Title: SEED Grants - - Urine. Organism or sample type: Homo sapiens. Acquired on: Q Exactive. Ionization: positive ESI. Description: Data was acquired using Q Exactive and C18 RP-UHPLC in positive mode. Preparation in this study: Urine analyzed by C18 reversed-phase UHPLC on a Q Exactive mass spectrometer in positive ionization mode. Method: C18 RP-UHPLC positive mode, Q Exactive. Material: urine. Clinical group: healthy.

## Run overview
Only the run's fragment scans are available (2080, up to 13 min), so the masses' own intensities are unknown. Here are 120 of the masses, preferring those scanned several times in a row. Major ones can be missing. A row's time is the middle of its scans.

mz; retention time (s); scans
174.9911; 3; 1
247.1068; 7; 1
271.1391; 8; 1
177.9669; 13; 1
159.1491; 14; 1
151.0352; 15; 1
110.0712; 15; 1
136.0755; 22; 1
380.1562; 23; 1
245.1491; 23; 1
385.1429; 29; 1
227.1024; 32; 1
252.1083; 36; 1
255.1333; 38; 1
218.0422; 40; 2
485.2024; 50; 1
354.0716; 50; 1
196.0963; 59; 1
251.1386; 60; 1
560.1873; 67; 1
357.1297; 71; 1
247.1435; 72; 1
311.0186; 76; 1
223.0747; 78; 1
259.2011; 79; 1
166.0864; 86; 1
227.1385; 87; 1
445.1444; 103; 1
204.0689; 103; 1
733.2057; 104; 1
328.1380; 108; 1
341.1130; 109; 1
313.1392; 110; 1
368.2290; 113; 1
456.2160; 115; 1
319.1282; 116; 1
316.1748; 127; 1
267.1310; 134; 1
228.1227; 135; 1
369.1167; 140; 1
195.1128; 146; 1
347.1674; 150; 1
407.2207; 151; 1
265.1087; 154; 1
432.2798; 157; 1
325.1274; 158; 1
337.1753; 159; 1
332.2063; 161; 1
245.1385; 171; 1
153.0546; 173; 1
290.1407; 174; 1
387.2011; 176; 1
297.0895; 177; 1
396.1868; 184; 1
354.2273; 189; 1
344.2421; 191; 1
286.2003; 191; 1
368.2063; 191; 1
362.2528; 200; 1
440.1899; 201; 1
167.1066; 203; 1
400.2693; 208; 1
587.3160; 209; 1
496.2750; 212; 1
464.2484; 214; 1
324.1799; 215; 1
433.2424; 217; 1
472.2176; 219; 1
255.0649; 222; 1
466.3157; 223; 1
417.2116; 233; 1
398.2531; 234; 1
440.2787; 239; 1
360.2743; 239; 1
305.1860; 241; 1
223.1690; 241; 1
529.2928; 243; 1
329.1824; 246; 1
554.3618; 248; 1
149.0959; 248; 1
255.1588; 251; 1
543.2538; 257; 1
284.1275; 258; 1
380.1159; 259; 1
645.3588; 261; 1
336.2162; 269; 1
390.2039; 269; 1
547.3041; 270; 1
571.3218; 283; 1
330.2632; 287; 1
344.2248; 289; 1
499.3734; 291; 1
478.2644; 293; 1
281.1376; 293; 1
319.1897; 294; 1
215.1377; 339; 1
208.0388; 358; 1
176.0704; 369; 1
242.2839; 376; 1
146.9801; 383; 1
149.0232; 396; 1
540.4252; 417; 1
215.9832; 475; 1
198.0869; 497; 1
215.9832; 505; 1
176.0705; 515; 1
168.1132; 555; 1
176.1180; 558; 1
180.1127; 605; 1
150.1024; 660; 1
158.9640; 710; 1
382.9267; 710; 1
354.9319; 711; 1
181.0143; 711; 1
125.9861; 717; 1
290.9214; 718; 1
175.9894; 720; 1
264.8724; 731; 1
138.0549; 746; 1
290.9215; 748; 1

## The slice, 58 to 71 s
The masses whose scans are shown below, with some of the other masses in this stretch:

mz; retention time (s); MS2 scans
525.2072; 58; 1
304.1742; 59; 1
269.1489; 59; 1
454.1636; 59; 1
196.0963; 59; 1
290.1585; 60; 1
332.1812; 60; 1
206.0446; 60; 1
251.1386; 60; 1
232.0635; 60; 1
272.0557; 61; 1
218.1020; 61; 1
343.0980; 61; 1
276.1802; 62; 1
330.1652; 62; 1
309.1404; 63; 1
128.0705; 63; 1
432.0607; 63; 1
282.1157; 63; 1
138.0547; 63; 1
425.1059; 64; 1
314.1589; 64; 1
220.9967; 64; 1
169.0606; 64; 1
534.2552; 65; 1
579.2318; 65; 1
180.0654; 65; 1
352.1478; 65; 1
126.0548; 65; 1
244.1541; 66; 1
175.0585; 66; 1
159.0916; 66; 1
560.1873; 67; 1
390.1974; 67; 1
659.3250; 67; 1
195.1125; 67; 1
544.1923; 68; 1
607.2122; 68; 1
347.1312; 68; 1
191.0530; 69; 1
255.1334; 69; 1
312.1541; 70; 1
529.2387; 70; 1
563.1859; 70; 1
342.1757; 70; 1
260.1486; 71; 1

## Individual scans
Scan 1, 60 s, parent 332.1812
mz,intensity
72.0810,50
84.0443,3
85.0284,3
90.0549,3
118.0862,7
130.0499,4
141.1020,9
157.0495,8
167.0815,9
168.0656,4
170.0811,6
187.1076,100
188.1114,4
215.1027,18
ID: Tentatively Asp-Val-Val, CC(C)C(NC(=O)C(NC(=O)C(N)CC(=O)O)C(C)C)C(=O)O or a related isomer (C14H25N3O6, [M+H]+).
Structure candidates for C14H25N3O6 [M+H]+, most likely first:
15% Asp-Val-Val, CC(C)C(NC(=O)C(NC(=O)C(N)CC(=O)O)C(C)C)C(=O)O
3% Val-Asp-Val, CC(C)C(N)C(=O)NC(CC(=O)O)C(=O)NC(C(=O)O)C(C)C
82% not listed
Fragment ions:
72.0810: C4H10N+
118.0862: C5H12NO2+
130.0499: C5H8NO3+
141.1020: C7H13N2O+
157.0495: C7H9O4+
167.0815: C8H11N2O2+
168.0656: C8H10NO3+
170.0811: C8H12NO3+
187.1076: C8H15N2O3+
215.1027: C9H15N2O4+

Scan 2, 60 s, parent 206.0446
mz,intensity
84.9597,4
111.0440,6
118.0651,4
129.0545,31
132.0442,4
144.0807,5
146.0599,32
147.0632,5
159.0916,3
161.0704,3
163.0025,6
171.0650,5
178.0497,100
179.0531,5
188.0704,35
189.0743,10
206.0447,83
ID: [M+H]+ of C10H7NO4, probably xanthurenic acid, O=C(O)c1cc(O)c2cccc(O)c2n1. Likely class: Quinolines and derivatives.
Structure candidates for C10H7NO4 [M+H]+, most likely first:
73% xanthurenic acid, O=C(O)c1cc(O)c2cccc(O)c2n1
27% not listed
Fragment ions:
132.0442: C8H6NO+ loss of C2H2O3
178.0497: C9H8NO3+ loss of CO
206.0447: C10H8NO4+ (precursor)

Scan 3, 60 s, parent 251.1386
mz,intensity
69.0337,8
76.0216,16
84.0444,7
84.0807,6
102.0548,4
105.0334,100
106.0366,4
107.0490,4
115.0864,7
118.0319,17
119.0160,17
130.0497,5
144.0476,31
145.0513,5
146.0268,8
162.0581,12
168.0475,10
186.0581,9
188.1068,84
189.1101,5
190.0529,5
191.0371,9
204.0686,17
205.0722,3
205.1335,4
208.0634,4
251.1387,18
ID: [M+H]+ of C13H18N2O3, probably 2-amino-6-(phenylformamido)hexanoic acid, NC(CCCCNC(=O)c1ccccc1)C(=O)O. Likely class: Carboxylic acids and derivatives.
Structure candidates for C13H18N2O3 [M+H]+, most likely first:
71% 2-amino-6-(phenylformamido)hexanoic acid, NC(CCCCNC(=O)c1ccccc1)C(=O)O
5% 6-amino-2-benzamidohexanoic acid, NCCCCC(NC(=O)c1ccccc1)C(=O)O
24% not listed
Fragment ions:
69.0337: C4H5O+
84.0444: C4H6NO+
84.0807: C5H10N+
102.0548: C4H8NO2+
105.0334: C7H5O+ benzoyl
115.0864: C5H11N2O+
130.0497: C5H8NO3+
188.1068: C12H14NO+ loss of CH5NO2
205.1335: C12H17N2O+ loss of CH2O2
251.1387: C13H19N2O3+ (precursor)

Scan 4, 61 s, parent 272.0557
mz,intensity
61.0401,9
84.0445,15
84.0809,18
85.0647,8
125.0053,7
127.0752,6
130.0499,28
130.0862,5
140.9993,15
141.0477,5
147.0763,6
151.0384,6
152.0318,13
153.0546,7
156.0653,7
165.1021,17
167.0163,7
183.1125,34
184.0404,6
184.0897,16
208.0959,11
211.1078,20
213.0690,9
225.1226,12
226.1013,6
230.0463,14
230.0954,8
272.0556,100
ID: Ion C9H15NNaO5S+, likely [M+Na]+ of C9H15NO5S; structure open.

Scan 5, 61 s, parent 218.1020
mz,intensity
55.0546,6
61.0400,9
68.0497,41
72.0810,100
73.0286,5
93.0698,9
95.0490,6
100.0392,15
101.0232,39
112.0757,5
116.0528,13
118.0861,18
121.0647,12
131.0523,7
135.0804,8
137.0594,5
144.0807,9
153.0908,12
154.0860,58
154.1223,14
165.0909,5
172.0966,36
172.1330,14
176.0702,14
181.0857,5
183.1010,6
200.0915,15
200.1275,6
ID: [M+H]+ of C9H15NO5; best candidate, uncertain: 2-(3-carboxypropanoylamino)-3-methylbutanoic acid, CC(C)C(NC(=O)CCC(=O)O)C(=O)O. Likely class: Carboxylic acids and derivatives.
Structure candidates for C9H15NO5 [M+H]+, most likely first:
68% 2-(3-carboxypropanoylamino)-3-methylbutanoic acid, CC(C)C(NC(=O)CCC(=O)O)C(=O)O
4% N-(3-carboxypropanoyl)-norvaline, CCCC(NC(=O)CCC(=O)O)C(=O)O
28% not listed
Fragment ions:
55.0546: C4H7+
68.0497: C4H6N+
72.0810: C4H10N+
73.0286: C3H5O2+
93.0698: C7H9+
95.0490: C6H7O+
100.0392: C4H6NO2+
101.0232: C4H5O3+
112.0757: C6H10NO+
118.0861: C5H12NO2+
121.0647: C8H9O+
137.0594: C8H9O2+
154.0860: C8H12NO2+ loss of CH2O2 + H2O
172.0966: C8H14NO3+ loss of CH2O2
200.0915: C9H14NO4+ loss of H2O

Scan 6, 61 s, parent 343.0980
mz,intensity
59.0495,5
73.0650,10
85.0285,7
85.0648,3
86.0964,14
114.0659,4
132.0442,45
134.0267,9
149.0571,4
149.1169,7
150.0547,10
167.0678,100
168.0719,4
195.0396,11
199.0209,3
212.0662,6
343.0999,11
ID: By mass alone: 149.1169 C7H17O3+, 86.0964 C5H12N+, 85.0285 C4H5O2+, 73.0650 C4H9O+, 59.0495 C3H7O+.

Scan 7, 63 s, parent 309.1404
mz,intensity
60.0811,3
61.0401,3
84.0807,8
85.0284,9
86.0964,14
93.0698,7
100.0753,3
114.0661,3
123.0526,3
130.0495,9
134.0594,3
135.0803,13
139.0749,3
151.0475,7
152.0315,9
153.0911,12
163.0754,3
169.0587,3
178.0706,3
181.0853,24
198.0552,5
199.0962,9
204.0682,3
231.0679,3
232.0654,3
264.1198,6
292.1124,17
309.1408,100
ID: Neutral losses: CH3NO to 264.1198. By mass alone: 153.0911 C9H13O2+, 135.0803 C9H11O+, 130.0495 C5H8NO3+, 114.0661 C4H8N3O+, 93.0698 C7H9+, 86.0964 C5H12N+, 85.0284 C4H5O2+, 84.0807 C5H10N+, 60.0811 C3H10N+. Often a marker: 86.0964 (leucine or isoleucine immonium), 85.0284 (the acylcarnitine marker), 84.0807 (lysine or pipecolate immonium); isomers are possible.

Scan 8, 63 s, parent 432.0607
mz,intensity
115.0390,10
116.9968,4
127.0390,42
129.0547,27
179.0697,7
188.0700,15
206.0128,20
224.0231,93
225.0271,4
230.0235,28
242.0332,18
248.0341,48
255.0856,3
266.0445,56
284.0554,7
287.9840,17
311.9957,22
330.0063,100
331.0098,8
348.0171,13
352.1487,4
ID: By mass alone: 129.0547 C6H9O3+, 127.0390 C6H7O3+, 115.0390 C5H7O3+.

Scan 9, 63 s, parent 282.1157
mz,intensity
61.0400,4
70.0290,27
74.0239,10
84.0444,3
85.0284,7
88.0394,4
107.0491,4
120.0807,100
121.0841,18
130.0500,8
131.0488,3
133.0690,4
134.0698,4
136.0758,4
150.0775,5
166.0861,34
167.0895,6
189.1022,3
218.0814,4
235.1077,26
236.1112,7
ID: Tentative composition C13H17N2O5+. The selected precursor is its M+1 isotope peak.

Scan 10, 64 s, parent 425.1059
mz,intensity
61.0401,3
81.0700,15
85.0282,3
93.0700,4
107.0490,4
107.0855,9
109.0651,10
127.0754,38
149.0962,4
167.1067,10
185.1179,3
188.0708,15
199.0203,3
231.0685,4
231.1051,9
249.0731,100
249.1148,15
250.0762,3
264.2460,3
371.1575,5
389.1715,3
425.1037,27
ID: Ion C17H22NaO11+, likely [M+Na]+ of C17H22O11; structure open. This ion alone may not settle the call.
Fragment ions:
81.0700: C6H9+
107.0855: C8H11+
109.0651: C7H9O+
127.0754: C7H11O2+
167.1067: C10H15O2+
249.0731: C11H14NaO5+
425.1037: C17H22NaO11+ (precursor)

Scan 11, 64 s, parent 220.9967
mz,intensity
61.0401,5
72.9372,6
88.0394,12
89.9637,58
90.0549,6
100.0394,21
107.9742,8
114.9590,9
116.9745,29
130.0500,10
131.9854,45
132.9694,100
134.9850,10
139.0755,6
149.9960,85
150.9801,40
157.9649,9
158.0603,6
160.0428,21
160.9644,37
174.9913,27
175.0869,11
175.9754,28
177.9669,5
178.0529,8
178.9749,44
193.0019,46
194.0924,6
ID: Likely inorganic or metal-containing ion.

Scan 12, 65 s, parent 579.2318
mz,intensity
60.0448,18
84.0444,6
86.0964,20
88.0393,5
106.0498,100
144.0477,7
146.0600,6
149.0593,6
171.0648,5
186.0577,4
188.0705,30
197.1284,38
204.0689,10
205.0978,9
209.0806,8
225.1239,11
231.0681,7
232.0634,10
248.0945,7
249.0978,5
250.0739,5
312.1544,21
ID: By mass alone: 106.0498 C3H8NO3+, 86.0964 C5H12N+, 84.0444 C4H6NO+, 60.0448 C2H6NO+. Often a marker: 86.0964 (leucine or isoleucine immonium); isomers are possible.

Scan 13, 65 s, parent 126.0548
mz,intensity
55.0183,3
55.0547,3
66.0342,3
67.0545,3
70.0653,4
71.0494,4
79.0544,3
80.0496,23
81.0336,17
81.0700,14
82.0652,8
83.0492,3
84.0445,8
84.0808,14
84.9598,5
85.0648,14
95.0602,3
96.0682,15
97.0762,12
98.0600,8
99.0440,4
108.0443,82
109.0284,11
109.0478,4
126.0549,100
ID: Ion C6H8NO2+, likely [M+H]+ of C6H7NO2; structure open.
Fragment ions:
55.0547: C4H7+ loss of C2HNO2
66.0342: C4H4N+ loss of C2H4O2
70.0653: C4H8N+ loss of C2O2
71.0494: C4H7O+ loss of C2HNO
80.0496: C5H6N+ loss of CH2O2
81.0336: C5H5O+ loss of CH3NO
82.0652: C5H8N+ loss of CO2
84.0445: C4H6NO+ loss of C2H2O
98.0600: C5H8NO+ loss of CO
99.0440: C5H7O2+ loss of HCN
108.0443: C6H6NO+ loss of H2O
109.0284: C6H5O2+ loss of NH3
126.0549: C6H8NO2+ (precursor)

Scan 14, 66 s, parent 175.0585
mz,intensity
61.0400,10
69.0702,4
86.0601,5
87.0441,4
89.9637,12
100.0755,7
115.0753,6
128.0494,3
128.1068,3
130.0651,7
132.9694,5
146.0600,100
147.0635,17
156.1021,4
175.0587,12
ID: Ion C10H8NO2+, likely [M+H]+ of C10H7NO2; structure open. The selected precursor is its M+1 isotope peak.

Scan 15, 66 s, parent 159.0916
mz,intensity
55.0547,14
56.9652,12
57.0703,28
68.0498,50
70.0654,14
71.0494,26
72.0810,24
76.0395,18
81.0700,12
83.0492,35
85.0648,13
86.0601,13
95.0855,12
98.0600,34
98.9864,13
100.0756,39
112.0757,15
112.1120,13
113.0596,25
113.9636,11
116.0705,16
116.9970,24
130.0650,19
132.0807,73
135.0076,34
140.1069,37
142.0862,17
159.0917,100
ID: Tentative composition C10H11N2+. Much of the strong signal is not assigned to this ion.

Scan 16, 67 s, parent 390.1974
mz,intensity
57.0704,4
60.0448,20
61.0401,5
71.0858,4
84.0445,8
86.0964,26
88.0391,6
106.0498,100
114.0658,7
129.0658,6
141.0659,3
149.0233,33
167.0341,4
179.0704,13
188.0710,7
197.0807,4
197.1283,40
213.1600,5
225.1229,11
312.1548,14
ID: By mass alone: 129.0658 C5H9N2O2+, 114.0658 C4H8N3O+, 106.0498 C3H8NO3+, 88.0391 C3H6NO2+, 86.0964 C5H12N+, 84.0445 C4H6NO+, 60.0448 C2H6NO+. Often a marker: 86.0964 (leucine or isoleucine immonium); isomers are possible.

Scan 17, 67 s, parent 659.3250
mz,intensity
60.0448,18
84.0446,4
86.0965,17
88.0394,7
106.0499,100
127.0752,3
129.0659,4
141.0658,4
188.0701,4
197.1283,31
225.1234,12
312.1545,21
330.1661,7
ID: Tentative composition C28H47N6O12+.
Structure candidates for C14H23N3O6 [2M+H]+, most likely first:
20% CC(C)CC(NC(=O)C1CCC(=O)N1)C(=O)NC(CO)C(=O)O (in silico)
80% not listed
Fragment ions:
60.0448: C2H6NO+
86.0965: C5H12N+
88.0394: C3H6NO2+
106.0499: C3H8NO3+
188.0701: C11H10NO2+
197.1283: C10H17N2O2+
225.1234: C11H17N2O3+
312.1545: C14H22N3O5+
330.1661: C14H24N3O6+

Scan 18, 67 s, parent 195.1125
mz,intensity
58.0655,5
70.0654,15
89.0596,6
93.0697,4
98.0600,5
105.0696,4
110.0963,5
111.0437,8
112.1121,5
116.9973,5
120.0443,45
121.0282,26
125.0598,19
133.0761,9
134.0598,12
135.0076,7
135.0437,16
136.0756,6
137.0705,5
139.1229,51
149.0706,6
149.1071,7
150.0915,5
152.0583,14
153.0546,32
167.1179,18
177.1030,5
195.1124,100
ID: Ion C10H15N2O2+, likely [M+H]+ of C10H14N2O2; structure open.
Structure candidates for C10H14N2O2 [M+H]+, most likely first:
11% O=C1C2CCCN2C(=O)C2CCCN12
89% not listed
Fragment ions:
58.0655: C3H8N+
70.0654: C4H8N+
93.0697: C7H9+
98.0600: C5H8NO+ loss of C5H7NO
105.0696: C8H9+ loss of C2H6N2O2
110.0963: C7H12N+ loss of C3H3NO2
111.0437: C6H7O2+ loss of C4H8N2
112.1121: C7H14N+ loss of C3HNO2
120.0443: C7H6NO+ loss of C3H9NO
121.0282: C7H5O2+ loss of C3H10N2
125.0598: C7H9O2+ loss of C3H6N2
133.0761: C8H9N2+ loss of C2H6O2
134.0598: C8H8NO+ loss of C2H7NO
135.0437: C8H7O2+ loss of C2H8N2
136.0756: C8H10NO+ loss of C2H5NO
137.0705: C7H9N2O+ loss of C3H6O
139.1229: C8H15N2+ loss of C2O2
149.0706: C8H9N2O+ loss of C2H6O
149.1071: C9H13N2+ loss of CH2O2
150.0915: C9H12NO+ loss of CH3NO
152.0583: C7H8N2O2+•
167.1179: C9H15N2O+ loss of CO
177.1030: C10H13N2O+ loss of H2O
195.1124: C10H15N2O2+ (precursor)

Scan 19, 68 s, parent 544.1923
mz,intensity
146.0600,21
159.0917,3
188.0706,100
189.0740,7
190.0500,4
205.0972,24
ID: Ranked ion formulas (unconfirmed): C26H30N3O10+ 0.13.

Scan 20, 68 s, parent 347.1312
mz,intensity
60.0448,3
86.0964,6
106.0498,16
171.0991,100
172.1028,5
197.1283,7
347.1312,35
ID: Ion formula C13H24NaO9+; adduct and structure open. A better scan would help confirm this.
Fragment ions:
171.0991: C7H16NaO3+
347.1312: C13H24NaO9+ (precursor)

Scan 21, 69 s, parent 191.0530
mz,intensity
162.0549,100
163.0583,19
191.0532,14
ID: [M+H]+ of C10H7NO3; best candidate, uncertain: Kynurenic acid, O=C(O)c1cc(=O)c2ccccc2[nH]1. The selected precursor is its M+1 isotope peak.

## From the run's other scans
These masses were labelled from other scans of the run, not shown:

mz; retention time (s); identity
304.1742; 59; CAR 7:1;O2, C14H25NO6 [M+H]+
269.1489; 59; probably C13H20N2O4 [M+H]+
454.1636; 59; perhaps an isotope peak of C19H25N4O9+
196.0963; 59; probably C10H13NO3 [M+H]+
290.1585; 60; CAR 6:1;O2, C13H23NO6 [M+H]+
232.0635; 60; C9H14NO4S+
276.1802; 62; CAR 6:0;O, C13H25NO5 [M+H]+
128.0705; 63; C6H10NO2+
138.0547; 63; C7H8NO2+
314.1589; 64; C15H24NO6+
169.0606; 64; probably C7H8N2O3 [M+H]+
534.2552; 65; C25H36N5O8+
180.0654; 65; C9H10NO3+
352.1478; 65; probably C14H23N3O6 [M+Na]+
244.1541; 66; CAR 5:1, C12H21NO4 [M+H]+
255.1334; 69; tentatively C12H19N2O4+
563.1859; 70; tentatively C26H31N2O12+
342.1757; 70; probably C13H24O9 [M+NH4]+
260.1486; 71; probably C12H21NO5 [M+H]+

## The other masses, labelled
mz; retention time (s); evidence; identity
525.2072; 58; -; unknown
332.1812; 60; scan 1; tentatively Asp-Val-Val or an isomer, C14H25N3O6 [M+H]+
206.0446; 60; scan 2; likely xanthurenic acid, C10H7NO4 [M+H]+
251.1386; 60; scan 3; likely 2-amino-6-(phenylformamido)hexanoic acid, C13H18N2O3 [M+H]+
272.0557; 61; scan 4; probably C9H15NO5S [M+Na]+
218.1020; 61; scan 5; tentatively 2-(3-carboxypropanoylamino)-3-methylbutanoic acid, C9H15NO5 [M+H]+
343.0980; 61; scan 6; unknown
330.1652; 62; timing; probably [M+H]+ of the molecule that gives 352.1478 (C14H23N3O6)
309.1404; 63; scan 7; unknown
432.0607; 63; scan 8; unknown
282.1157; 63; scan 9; perhaps an isotope peak of C13H17N2O5+
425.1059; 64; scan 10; probably C17H22O11 [M+Na]+
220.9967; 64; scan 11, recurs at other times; probably an inorganic or metal-containing ion (perhaps background, or a peak's tail)
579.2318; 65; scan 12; unknown
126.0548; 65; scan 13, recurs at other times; probably C6H7NO2 [M+H]+ (perhaps background, or a peak's tail)
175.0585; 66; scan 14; perhaps an isotope peak of C10H8NO2+
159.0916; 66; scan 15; tentatively C10H11N2+ (the spectrum may be mixed)
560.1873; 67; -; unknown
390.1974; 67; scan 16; unknown
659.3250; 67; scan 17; tentatively C28H47N6O12+
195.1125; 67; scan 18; probably C10H14N2O2 [M+H]+
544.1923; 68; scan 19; unknown
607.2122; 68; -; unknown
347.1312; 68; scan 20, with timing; probably [M+Na]+ of the molecule that gives 342.1757 (C13H24O9)
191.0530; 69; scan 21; perhaps an isotope peak of C10H8NO3+
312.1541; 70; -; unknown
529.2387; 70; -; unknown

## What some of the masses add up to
- At 65 s, 2 masses probably come from one molecule, C14H23N3O6: 352.1478 [M+Na]+ and 330.1652 [M+H]+.
- At 70 s, 2 masses probably come from one molecule, C13H24O9: 342.1757 [M+NH4]+ and 347.1312 [M+Na]+.